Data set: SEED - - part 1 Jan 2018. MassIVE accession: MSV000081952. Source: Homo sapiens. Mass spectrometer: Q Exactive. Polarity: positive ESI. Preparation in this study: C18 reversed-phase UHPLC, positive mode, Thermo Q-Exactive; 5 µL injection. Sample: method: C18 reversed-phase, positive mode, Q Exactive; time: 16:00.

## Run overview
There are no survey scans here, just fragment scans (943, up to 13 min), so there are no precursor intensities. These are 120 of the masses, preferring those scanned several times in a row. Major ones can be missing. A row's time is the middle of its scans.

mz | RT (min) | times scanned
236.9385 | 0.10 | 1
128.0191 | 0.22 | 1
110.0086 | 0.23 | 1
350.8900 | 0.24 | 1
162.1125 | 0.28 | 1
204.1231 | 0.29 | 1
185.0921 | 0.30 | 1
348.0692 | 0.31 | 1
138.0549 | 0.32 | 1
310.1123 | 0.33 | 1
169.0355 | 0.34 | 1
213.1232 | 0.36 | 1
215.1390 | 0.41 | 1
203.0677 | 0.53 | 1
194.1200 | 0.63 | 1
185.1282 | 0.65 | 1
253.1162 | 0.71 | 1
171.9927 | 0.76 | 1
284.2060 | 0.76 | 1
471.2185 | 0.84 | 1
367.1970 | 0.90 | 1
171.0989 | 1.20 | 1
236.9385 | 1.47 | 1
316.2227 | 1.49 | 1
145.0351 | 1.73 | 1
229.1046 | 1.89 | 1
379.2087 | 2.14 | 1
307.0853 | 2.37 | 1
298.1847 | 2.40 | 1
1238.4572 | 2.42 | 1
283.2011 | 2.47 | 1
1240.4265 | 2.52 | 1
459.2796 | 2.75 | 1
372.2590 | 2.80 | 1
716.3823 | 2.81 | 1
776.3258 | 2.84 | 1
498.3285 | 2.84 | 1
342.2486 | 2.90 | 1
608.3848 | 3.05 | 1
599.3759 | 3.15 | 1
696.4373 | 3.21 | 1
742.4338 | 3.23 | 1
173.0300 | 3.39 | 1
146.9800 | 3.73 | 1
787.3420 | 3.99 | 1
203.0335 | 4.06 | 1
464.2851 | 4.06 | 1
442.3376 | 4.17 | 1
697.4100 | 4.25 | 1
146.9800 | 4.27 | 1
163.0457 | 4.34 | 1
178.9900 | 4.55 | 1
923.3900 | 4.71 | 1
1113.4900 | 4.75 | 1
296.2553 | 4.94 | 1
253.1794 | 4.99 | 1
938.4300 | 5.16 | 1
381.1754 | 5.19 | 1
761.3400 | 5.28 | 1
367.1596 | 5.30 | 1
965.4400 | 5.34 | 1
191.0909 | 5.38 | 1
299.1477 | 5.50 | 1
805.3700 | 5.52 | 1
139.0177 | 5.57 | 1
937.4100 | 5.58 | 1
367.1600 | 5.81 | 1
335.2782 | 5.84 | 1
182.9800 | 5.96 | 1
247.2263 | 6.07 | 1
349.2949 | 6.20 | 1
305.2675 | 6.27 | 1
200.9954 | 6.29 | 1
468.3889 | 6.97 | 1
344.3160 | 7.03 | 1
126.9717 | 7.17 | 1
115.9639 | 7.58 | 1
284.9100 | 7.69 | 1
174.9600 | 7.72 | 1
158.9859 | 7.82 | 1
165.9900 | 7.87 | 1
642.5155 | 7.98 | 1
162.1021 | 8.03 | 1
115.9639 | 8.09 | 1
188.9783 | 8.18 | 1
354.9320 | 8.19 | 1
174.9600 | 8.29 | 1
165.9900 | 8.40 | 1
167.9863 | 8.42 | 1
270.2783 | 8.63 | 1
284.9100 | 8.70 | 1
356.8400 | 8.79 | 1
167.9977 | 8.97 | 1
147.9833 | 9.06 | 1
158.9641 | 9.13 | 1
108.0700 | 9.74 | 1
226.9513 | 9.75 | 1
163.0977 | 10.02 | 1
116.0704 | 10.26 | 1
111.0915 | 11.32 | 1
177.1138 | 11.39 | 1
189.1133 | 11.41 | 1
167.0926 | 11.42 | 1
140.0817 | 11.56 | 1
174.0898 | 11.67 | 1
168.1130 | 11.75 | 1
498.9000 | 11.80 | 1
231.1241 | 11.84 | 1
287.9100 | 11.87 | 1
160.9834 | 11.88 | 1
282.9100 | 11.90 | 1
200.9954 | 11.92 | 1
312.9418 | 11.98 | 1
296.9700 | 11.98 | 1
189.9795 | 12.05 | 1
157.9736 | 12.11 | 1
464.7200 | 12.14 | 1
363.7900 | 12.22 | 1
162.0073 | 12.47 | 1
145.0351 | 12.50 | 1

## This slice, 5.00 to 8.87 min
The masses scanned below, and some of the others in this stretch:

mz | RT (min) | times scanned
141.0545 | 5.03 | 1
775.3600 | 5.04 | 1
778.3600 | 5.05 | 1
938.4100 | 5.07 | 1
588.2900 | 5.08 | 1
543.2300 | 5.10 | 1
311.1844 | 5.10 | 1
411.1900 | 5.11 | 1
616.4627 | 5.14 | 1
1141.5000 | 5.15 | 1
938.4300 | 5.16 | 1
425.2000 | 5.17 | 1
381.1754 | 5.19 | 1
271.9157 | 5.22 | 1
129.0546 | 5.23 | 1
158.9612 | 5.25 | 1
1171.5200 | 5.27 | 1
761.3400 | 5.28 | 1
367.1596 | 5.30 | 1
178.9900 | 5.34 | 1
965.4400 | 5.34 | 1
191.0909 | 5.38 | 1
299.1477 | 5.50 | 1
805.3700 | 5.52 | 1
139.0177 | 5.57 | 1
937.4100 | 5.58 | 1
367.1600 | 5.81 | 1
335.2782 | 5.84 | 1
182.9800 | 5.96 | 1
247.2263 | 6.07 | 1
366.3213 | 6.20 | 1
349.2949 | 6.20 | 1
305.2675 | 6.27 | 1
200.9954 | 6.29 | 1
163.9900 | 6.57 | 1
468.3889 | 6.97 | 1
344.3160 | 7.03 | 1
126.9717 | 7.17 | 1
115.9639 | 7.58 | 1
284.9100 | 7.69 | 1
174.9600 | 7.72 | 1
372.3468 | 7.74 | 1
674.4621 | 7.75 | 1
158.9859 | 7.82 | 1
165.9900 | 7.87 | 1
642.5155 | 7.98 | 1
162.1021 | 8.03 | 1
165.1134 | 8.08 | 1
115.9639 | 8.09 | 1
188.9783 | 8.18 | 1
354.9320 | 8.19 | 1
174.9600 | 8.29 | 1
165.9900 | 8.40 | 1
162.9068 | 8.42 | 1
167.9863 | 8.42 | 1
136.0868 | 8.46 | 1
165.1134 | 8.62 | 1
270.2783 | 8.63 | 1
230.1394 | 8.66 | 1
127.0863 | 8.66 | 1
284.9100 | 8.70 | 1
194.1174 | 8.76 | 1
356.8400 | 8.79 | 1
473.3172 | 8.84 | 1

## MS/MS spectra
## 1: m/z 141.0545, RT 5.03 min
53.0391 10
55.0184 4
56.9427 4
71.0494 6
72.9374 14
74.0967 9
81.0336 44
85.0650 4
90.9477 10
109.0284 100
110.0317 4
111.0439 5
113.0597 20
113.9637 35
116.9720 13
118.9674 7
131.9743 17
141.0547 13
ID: C7H9O3+; most likely C7H8O3 as [M+H]+. No structure assigned. Estimated probability 0.80.
Peak assignments:
53.0391: C4H5+ (loss of C3H4O3)
71.0494: C4H7O+ (loss of C3H2O2)
81.0336: C5H5O+ (loss of C2H4O2)
85.0650: C5H9O+ (loss of C2O2)
109.0284: C6H5O2+ (loss of CH4O)
111.0439: C6H7O2+ (loss of CH2O)
113.0597: C6H9O2+ (loss of CO)
141.0547: C7H9O3+ precursor

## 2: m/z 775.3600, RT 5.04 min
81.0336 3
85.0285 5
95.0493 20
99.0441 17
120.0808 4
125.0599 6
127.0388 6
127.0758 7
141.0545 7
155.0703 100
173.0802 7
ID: Low-mass fragments fit 155.0703 C8H11O3+, 127.0758 C7H11O2+, 125.0599 C7H9O2+, 95.0493 C6H7O+.

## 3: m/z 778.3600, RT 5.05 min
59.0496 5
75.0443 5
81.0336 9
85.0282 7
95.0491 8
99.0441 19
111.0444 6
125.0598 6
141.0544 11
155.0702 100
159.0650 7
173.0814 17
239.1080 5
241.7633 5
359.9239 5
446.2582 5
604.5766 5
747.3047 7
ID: Low-mass fragments fit 125.0598 C7H9O2+, 111.0444 C6H7O2+, 99.0441 C5H7O2+, 85.0282 C4H5O2+, 81.0336 C5H5O+, 75.0443 C3H7O2+.

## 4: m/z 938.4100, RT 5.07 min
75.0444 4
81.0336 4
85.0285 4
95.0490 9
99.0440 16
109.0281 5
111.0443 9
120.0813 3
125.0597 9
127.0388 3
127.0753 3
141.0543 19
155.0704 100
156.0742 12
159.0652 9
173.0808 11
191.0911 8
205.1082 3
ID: Low-mass fragments fit 155.0704 C8H11O3+, 111.0443 C6H7O2+.

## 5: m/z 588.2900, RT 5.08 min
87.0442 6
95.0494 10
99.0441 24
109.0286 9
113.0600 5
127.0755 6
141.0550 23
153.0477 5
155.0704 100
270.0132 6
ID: Ion formula probably C24H46NO15+. Estimated probability 0.67.
Peak assignments:
87.0442: C4H7O2+
95.0494: C6H7O+
99.0441: C5H7O2+
109.0286: C6H5O2+
113.0600: C6H9O2+
127.0755: C7H11O2+
141.0550: C7H9O3+
155.0704: C8H11O3+

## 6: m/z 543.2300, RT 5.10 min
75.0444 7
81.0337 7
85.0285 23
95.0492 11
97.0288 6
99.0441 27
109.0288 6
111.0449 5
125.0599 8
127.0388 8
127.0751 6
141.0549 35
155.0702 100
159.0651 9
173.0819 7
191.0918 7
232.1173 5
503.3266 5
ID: Low-mass fragments fit 141.0549 C7H9O3+, 125.0599 C7H9O2+, 109.0288 C6H5O2+, 99.0441 C5H7O2+, 97.0288 C5H5O2+, 95.0492 C6H7O+, 85.0285 C4H5O2+, 81.0337 C5H5O+, 75.0444 C3H7O2+.

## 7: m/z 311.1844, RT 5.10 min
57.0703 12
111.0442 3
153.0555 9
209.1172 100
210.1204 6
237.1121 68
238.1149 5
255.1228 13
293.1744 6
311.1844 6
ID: C17H27O5+; most likely C17H26O5 as [M+H]+. No structure assigned. Estimated probability 0.83.
Peak assignments:
57.0703: C4H9+
153.0555: C8H9O3+
209.1172: C12H17O3+
237.1121: C13H17O4+ (loss of C4H10O)
255.1228: C13H19O5+ (loss of C4H8)
293.1744: C17H25O4+ (loss of H2O)
311.1844: C17H27O5+ precursor

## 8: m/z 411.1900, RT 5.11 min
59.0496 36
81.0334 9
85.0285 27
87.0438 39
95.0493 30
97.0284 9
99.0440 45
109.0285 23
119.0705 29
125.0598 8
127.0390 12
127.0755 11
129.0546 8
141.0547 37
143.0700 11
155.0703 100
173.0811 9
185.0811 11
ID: Low-mass fragments fit 155.0703 C8H11O3+, 141.0547 C7H9O3+, 127.0755 C7H11O2+, 125.0598 C7H9O2+, 119.0705 C5H11O3+, 109.0285 C6H5O2+, 95.0493 C6H7O+, 87.0438 C4H7O2+, 85.0285 C4H5O2+, 59.0496 C3H7O+. Tentative formulas, best first: C23H27N2O5+, score 0.16.

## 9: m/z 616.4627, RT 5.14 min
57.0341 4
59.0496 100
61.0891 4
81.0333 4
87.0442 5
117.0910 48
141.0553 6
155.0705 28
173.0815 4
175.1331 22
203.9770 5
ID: [M+NH4]+ of C30H62O11, probably PPG (10), CC(O)COC(C)COC(C)COC(C)COC(C)COC(C)COC(C)COC(C)COC(C)COC(C)CO. Estimated probability 0.79. Class: Organooxygen compounds.
Possible structures for C30H62O11 [M+NH4]+ (probability):
PPG (10), CC(O)COC(C)COC(C)COC(C)COC(C)COC(C)COC(C)COC(C)COC(C)COC(C)CO (79%)
CC(O)COC(C)COC(C)COC(C)COC(C)COCC(C)OCC(C)OCC(C)OCC(C)OCC(C)O (6%)
none of these (15%)
Peak assignments:
59.0496: C3H7O+
87.0442: C4H7O2+
117.0910: C6H13O2+
141.0553: C7H9O3+
155.0705: C8H11O3+
173.0815: C8H13O4+
175.1331: C9H19O3+

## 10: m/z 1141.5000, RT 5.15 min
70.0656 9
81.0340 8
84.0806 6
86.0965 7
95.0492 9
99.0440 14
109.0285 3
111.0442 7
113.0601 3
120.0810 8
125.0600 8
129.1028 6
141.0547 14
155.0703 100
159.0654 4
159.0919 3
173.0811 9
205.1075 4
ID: Low-mass fragments fit 155.0703 C8H11O3+, 141.0547 C7H9O3+, 129.1028 C6H13N2O+, 125.0600 C7H9O2+, 120.0810 C8H10N+, 111.0442 C6H7O2+, 95.0492 C6H7O+, 86.0965 C5H12N+, 84.0806 C5H10N+, 81.0340 C5H5O+, 70.0656 C4H8N+.

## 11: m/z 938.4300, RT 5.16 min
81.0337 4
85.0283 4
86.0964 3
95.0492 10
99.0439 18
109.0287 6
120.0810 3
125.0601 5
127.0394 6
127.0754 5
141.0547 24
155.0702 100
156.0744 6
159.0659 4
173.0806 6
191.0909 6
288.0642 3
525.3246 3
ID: Low-mass fragments fit 141.0547 C7H9O3+, 127.0394 C6H7O3+, 125.0601 C7H9O2+, 109.0287 C6H5O2+, 95.0492 C6H7O+.

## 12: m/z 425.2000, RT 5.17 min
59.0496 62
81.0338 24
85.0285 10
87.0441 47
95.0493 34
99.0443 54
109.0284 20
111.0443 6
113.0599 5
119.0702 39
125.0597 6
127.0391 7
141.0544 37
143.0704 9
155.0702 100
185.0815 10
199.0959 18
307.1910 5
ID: Ion formula probably C18H33O11+. Estimated probability 0.71.
Peak assignments:
59.0496: C3H7O+
81.0338: C5H5O+
85.0285: C4H5O2+
87.0441: C4H7O2+
95.0493: C6H7O+
99.0443: C5H7O2+
109.0284: C6H5O2+
111.0443: C6H7O2+
113.0599: C6H9O2+
119.0702: C5H11O3+
125.0597: C7H9O2+
127.0391: C6H7O3+
141.0544: C7H9O3+
143.0704: C7H11O3+
155.0702: C8H11O3+
185.0815: C9H13O4+
199.0959: C10H15O4+

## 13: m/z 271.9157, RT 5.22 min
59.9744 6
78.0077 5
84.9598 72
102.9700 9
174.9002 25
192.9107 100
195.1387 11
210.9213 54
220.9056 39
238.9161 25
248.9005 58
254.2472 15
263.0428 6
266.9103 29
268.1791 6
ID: Likely inorganic or metal-containing ion. Estimated probability 0.80.

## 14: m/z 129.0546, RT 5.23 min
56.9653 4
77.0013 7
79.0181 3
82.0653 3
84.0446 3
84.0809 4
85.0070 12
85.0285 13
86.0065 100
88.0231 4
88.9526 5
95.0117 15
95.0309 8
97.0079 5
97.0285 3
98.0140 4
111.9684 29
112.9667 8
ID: C6H9O3+; most likely C6H8O3 as [M+H]+. No structure assigned. Much of the strong signal is not assigned to this ion.

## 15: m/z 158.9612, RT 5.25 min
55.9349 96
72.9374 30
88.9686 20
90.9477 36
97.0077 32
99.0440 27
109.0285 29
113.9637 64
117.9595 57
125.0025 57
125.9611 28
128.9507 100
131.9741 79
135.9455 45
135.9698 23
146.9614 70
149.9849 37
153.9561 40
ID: Likely inorganic or metal-containing ion. Estimated probability 0.80.

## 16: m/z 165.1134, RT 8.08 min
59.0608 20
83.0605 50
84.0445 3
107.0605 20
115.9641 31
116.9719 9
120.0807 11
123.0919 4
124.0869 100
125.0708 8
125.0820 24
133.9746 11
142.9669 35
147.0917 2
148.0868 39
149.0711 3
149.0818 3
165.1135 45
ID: Composition C8H13N4+; not identified further. Estimated probability 1.00.
Peak assignments:
59.0608: C2H7N2+
83.0605: C4H7N2+ (loss of C4H6N2)
107.0605: C6H7N2+ (loss of C2H6N2)
123.0919: C7H11N2+ (loss of CH2N2)
124.0869: C6H10N3+ (loss of C2H3N)
125.0820: C5H9N4+ (loss of C3H4)
148.0868: C8H10N3+ (loss of NH3)
165.1135: C8H13N4+ precursor

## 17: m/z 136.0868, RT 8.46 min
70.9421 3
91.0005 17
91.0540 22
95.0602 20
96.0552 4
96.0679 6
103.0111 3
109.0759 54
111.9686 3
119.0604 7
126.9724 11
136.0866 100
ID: Composition C7H10N3+; not identified further. Estimated probability 1.00.
Peak assignments:
95.0602: C5H7N2+ (loss of C2H3N)
96.0552: C4H6N3+ (loss of C3H4)
109.0759: C6H9N2+ (loss of HCN)
119.0604: C7H7N2+ (loss of NH3)
136.0866: C7H10N3+ precursor

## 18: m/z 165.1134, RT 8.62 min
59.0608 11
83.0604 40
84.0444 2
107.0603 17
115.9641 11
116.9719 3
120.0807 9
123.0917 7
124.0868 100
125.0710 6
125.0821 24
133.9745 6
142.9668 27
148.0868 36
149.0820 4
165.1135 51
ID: Composition C8H13N4+; not identified further. Estimated probability 1.00.
Peak assignments:
59.0608: C2H7N2+
83.0604: C4H7N2+ (loss of C4H6N2)
107.0603: C6H7N2+ (loss of C2H6N2)
123.0917: C7H11N2+ (loss of CH2N2)
124.0868: C6H10N3+ (loss of C2H3N)
125.0821: C5H9N4+ (loss of C3H4)
148.0868: C8H10N3+ (loss of NH3)
149.0820: C7H9N4+ (loss of CH4)
165.1135: C8H13N4+ precursor

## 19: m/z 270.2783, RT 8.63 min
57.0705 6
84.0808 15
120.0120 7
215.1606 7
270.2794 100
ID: Composition C17H36NO+; not identified further. Estimated probability 0.99.
Peak assignments:
57.0705: C4H9+
84.0808: C5H10N+
270.2794: C17H36NO+ precursor

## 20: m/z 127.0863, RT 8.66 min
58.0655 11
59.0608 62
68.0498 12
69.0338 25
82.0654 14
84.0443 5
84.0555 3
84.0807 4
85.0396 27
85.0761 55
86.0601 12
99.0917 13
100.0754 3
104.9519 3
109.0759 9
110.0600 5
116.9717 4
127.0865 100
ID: C6H11N2O+; most likely C6H10N2O as [M+H]+. No structure assigned. Estimated probability 0.92.
Possible structures for C6H10N2O [M+H]+ (probability):
2,4-dimethyl-4,5-dihydro-1H-pyrimidin-6-one, CC1=NC(C)CC(=O)N1 (41%)
2-methyl-1,4,5,6-tetrahydro-1,3-diazepin-7-one, CC1=NCCCC(=O)N1 (6%)
none of these (53%)
Peak assignments:
58.0655: C3H8N+ (loss of C3H3NO)
59.0608: C2H7N2+ (loss of C4H4O)
68.0498: C4H6N+ (loss of C2H5NO)
69.0338: C4H5O+ (loss of C2H6N2)
82.0654: C5H8N+ (loss of CH3NO)
84.0443: C4H6NO+ (loss of C2H5N)
84.0807: C5H10N+ (loss of HNCO)
85.0396: C3H5N2O+ (loss of C3H6)
85.0761: C4H9N2+ (loss of C2H2O)
86.0601: C4H8NO+ (loss of C2H3N)
99.0917: C5H11N2+ (loss of CO)
100.0754: C5H10NO+ (loss of HCN)
109.0759: C6H9N2+ (loss of H2O)
110.0600: C6H8NO+ (loss of NH3)
127.0865: C6H11N2O+ precursor

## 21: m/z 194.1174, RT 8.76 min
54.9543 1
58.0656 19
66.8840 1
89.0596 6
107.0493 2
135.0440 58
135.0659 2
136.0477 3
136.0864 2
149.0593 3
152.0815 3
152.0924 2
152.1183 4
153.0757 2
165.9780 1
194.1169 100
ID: Composition C11H16NO2+; not identified further. Estimated probability 1.00.
Possible structures for C11H16NO2 [M]+ (probability):
(4-carboxyphenyl)methyl-trimethylazanium, C[N+](C)(C)Cc1ccc(C(=O)O)cc1 (41%)
none of these (59%)
Peak assignments:
58.0656: C3H8N+
135.0440: C8H7O2+ (loss of C3H9N)
149.0593: C9H9O2+ (loss of C2H7N)
194.1169: C11H16NO2+ precursor

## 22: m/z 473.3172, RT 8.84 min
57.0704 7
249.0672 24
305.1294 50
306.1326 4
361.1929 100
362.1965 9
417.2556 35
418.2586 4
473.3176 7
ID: C29H46O3P+; most likely C29H45O3P as [M+H]+. No structure assigned. Estimated probability 0.94. Class: Benzene and substituted derivatives.
Possible structures for C29H45O3P [M+H]+ (probability):
CC(C)(C)c1ccc(OP(C)(=O)Oc2ccc(C(C)(C)C)cc2C(C)(C)C)c(C(C)(C)C)c1 (25%)
bis(2,4-ditert-butylphenyl) methyl phosphite, COP(Oc1ccc(C(C)(C)C)cc1C(C)(C)C)Oc1ccc(C(C)(C)C)cc1C(C)(C)C (14%)
Cc1cc(C(C)(C)C)c(OP(O)Oc2ccc(C(C)(C)C)cc2C(C)(C)C)c(C(C)(C)C)c1 (11%)
none of these (50%)
Peak assignments:
57.0704: C4H9+
249.0672: C13H14O3P+
305.1294: C17H22O3P+
361.1929: C21H30O3P+
417.2556: C25H38O3P+ (loss of C4H8)
473.3176: C29H46O3P+ precursor

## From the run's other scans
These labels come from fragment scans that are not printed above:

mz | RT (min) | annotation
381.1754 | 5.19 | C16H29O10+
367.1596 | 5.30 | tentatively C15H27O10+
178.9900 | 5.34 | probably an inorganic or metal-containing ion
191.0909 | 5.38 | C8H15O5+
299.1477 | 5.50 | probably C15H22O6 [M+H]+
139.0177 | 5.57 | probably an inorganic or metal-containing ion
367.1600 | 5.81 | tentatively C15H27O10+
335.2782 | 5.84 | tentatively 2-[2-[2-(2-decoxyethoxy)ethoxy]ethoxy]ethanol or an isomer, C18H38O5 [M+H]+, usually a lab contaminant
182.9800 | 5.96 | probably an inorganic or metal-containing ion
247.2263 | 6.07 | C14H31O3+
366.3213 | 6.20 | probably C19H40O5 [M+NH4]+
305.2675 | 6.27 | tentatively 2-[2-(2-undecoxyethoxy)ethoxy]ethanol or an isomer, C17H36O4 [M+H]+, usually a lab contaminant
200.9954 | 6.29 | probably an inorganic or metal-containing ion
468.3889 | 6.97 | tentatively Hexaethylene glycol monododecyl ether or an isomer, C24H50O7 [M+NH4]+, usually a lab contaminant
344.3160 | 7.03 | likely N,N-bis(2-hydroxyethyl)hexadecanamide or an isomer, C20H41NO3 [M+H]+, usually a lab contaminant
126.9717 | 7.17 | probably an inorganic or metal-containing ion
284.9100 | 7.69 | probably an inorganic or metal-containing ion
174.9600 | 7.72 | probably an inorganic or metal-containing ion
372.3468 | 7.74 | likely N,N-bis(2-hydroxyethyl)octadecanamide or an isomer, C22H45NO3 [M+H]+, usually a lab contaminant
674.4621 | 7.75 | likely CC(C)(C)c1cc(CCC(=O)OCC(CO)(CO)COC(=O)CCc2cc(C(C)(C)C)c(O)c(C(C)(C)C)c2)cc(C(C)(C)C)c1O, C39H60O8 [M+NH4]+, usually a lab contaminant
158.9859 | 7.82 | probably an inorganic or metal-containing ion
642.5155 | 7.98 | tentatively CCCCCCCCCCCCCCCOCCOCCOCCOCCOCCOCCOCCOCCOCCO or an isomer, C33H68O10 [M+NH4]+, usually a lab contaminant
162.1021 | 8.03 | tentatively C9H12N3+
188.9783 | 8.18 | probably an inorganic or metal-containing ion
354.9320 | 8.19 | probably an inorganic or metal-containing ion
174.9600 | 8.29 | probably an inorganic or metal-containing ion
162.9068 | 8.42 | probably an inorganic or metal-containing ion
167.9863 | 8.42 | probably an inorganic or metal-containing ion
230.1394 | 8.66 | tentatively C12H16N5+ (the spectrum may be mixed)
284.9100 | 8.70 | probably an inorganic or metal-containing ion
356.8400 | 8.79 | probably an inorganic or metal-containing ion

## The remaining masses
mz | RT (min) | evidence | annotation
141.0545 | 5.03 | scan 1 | probably C7H8O3 [M+H]+
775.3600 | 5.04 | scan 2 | not assigned
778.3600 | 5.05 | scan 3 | not assigned
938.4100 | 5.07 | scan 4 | not assigned
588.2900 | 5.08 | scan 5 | tentatively C24H46NO15+
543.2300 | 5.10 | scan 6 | not assigned
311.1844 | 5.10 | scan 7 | probably C17H26O5 [M+H]+
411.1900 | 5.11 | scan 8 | not assigned
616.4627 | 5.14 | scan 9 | likely PPG (10), C30H62O11 [M+NH4]+, usually a lab contaminant
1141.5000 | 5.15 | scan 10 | not assigned
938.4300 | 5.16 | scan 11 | not assigned
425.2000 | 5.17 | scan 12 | tentatively C18H33O11+
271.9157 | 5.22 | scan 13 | probably an inorganic or metal-containing ion
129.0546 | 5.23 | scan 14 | probably C6H8O3 [M+H]+ (the spectrum may be mixed)
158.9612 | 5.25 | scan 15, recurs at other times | probably an inorganic or metal-containing ion (perhaps background, or a peak's tail)
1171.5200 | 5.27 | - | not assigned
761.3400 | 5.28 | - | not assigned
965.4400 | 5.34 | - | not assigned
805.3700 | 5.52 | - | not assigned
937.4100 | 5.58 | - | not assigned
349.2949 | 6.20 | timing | probably [M+H]+ of the molecule that gives 366.3213 (C19H40O5)
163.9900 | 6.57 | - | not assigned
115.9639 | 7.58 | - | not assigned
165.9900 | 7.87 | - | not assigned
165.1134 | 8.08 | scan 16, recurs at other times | C8H13N4+ (perhaps background, or a peak's tail)
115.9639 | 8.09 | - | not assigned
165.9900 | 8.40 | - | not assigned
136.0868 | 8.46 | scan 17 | C7H10N3+
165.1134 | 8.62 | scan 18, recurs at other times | C8H13N4+ (perhaps background, or a peak's tail)
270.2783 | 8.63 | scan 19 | C17H36NO+
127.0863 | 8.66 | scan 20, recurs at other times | probably C6H10N2O [M+H]+ (perhaps background, or a peak's tail)
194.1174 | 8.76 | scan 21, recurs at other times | C11H16NO2+ (perhaps background, or a peak's tail)
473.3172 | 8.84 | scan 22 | probably C29H45O3P [M+H]+

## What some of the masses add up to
- At 6.20 min, 2 masses probably come from one molecule, C19H40O5: 366.3213 [M+NH4]+ and 349.2949 [M+H]+.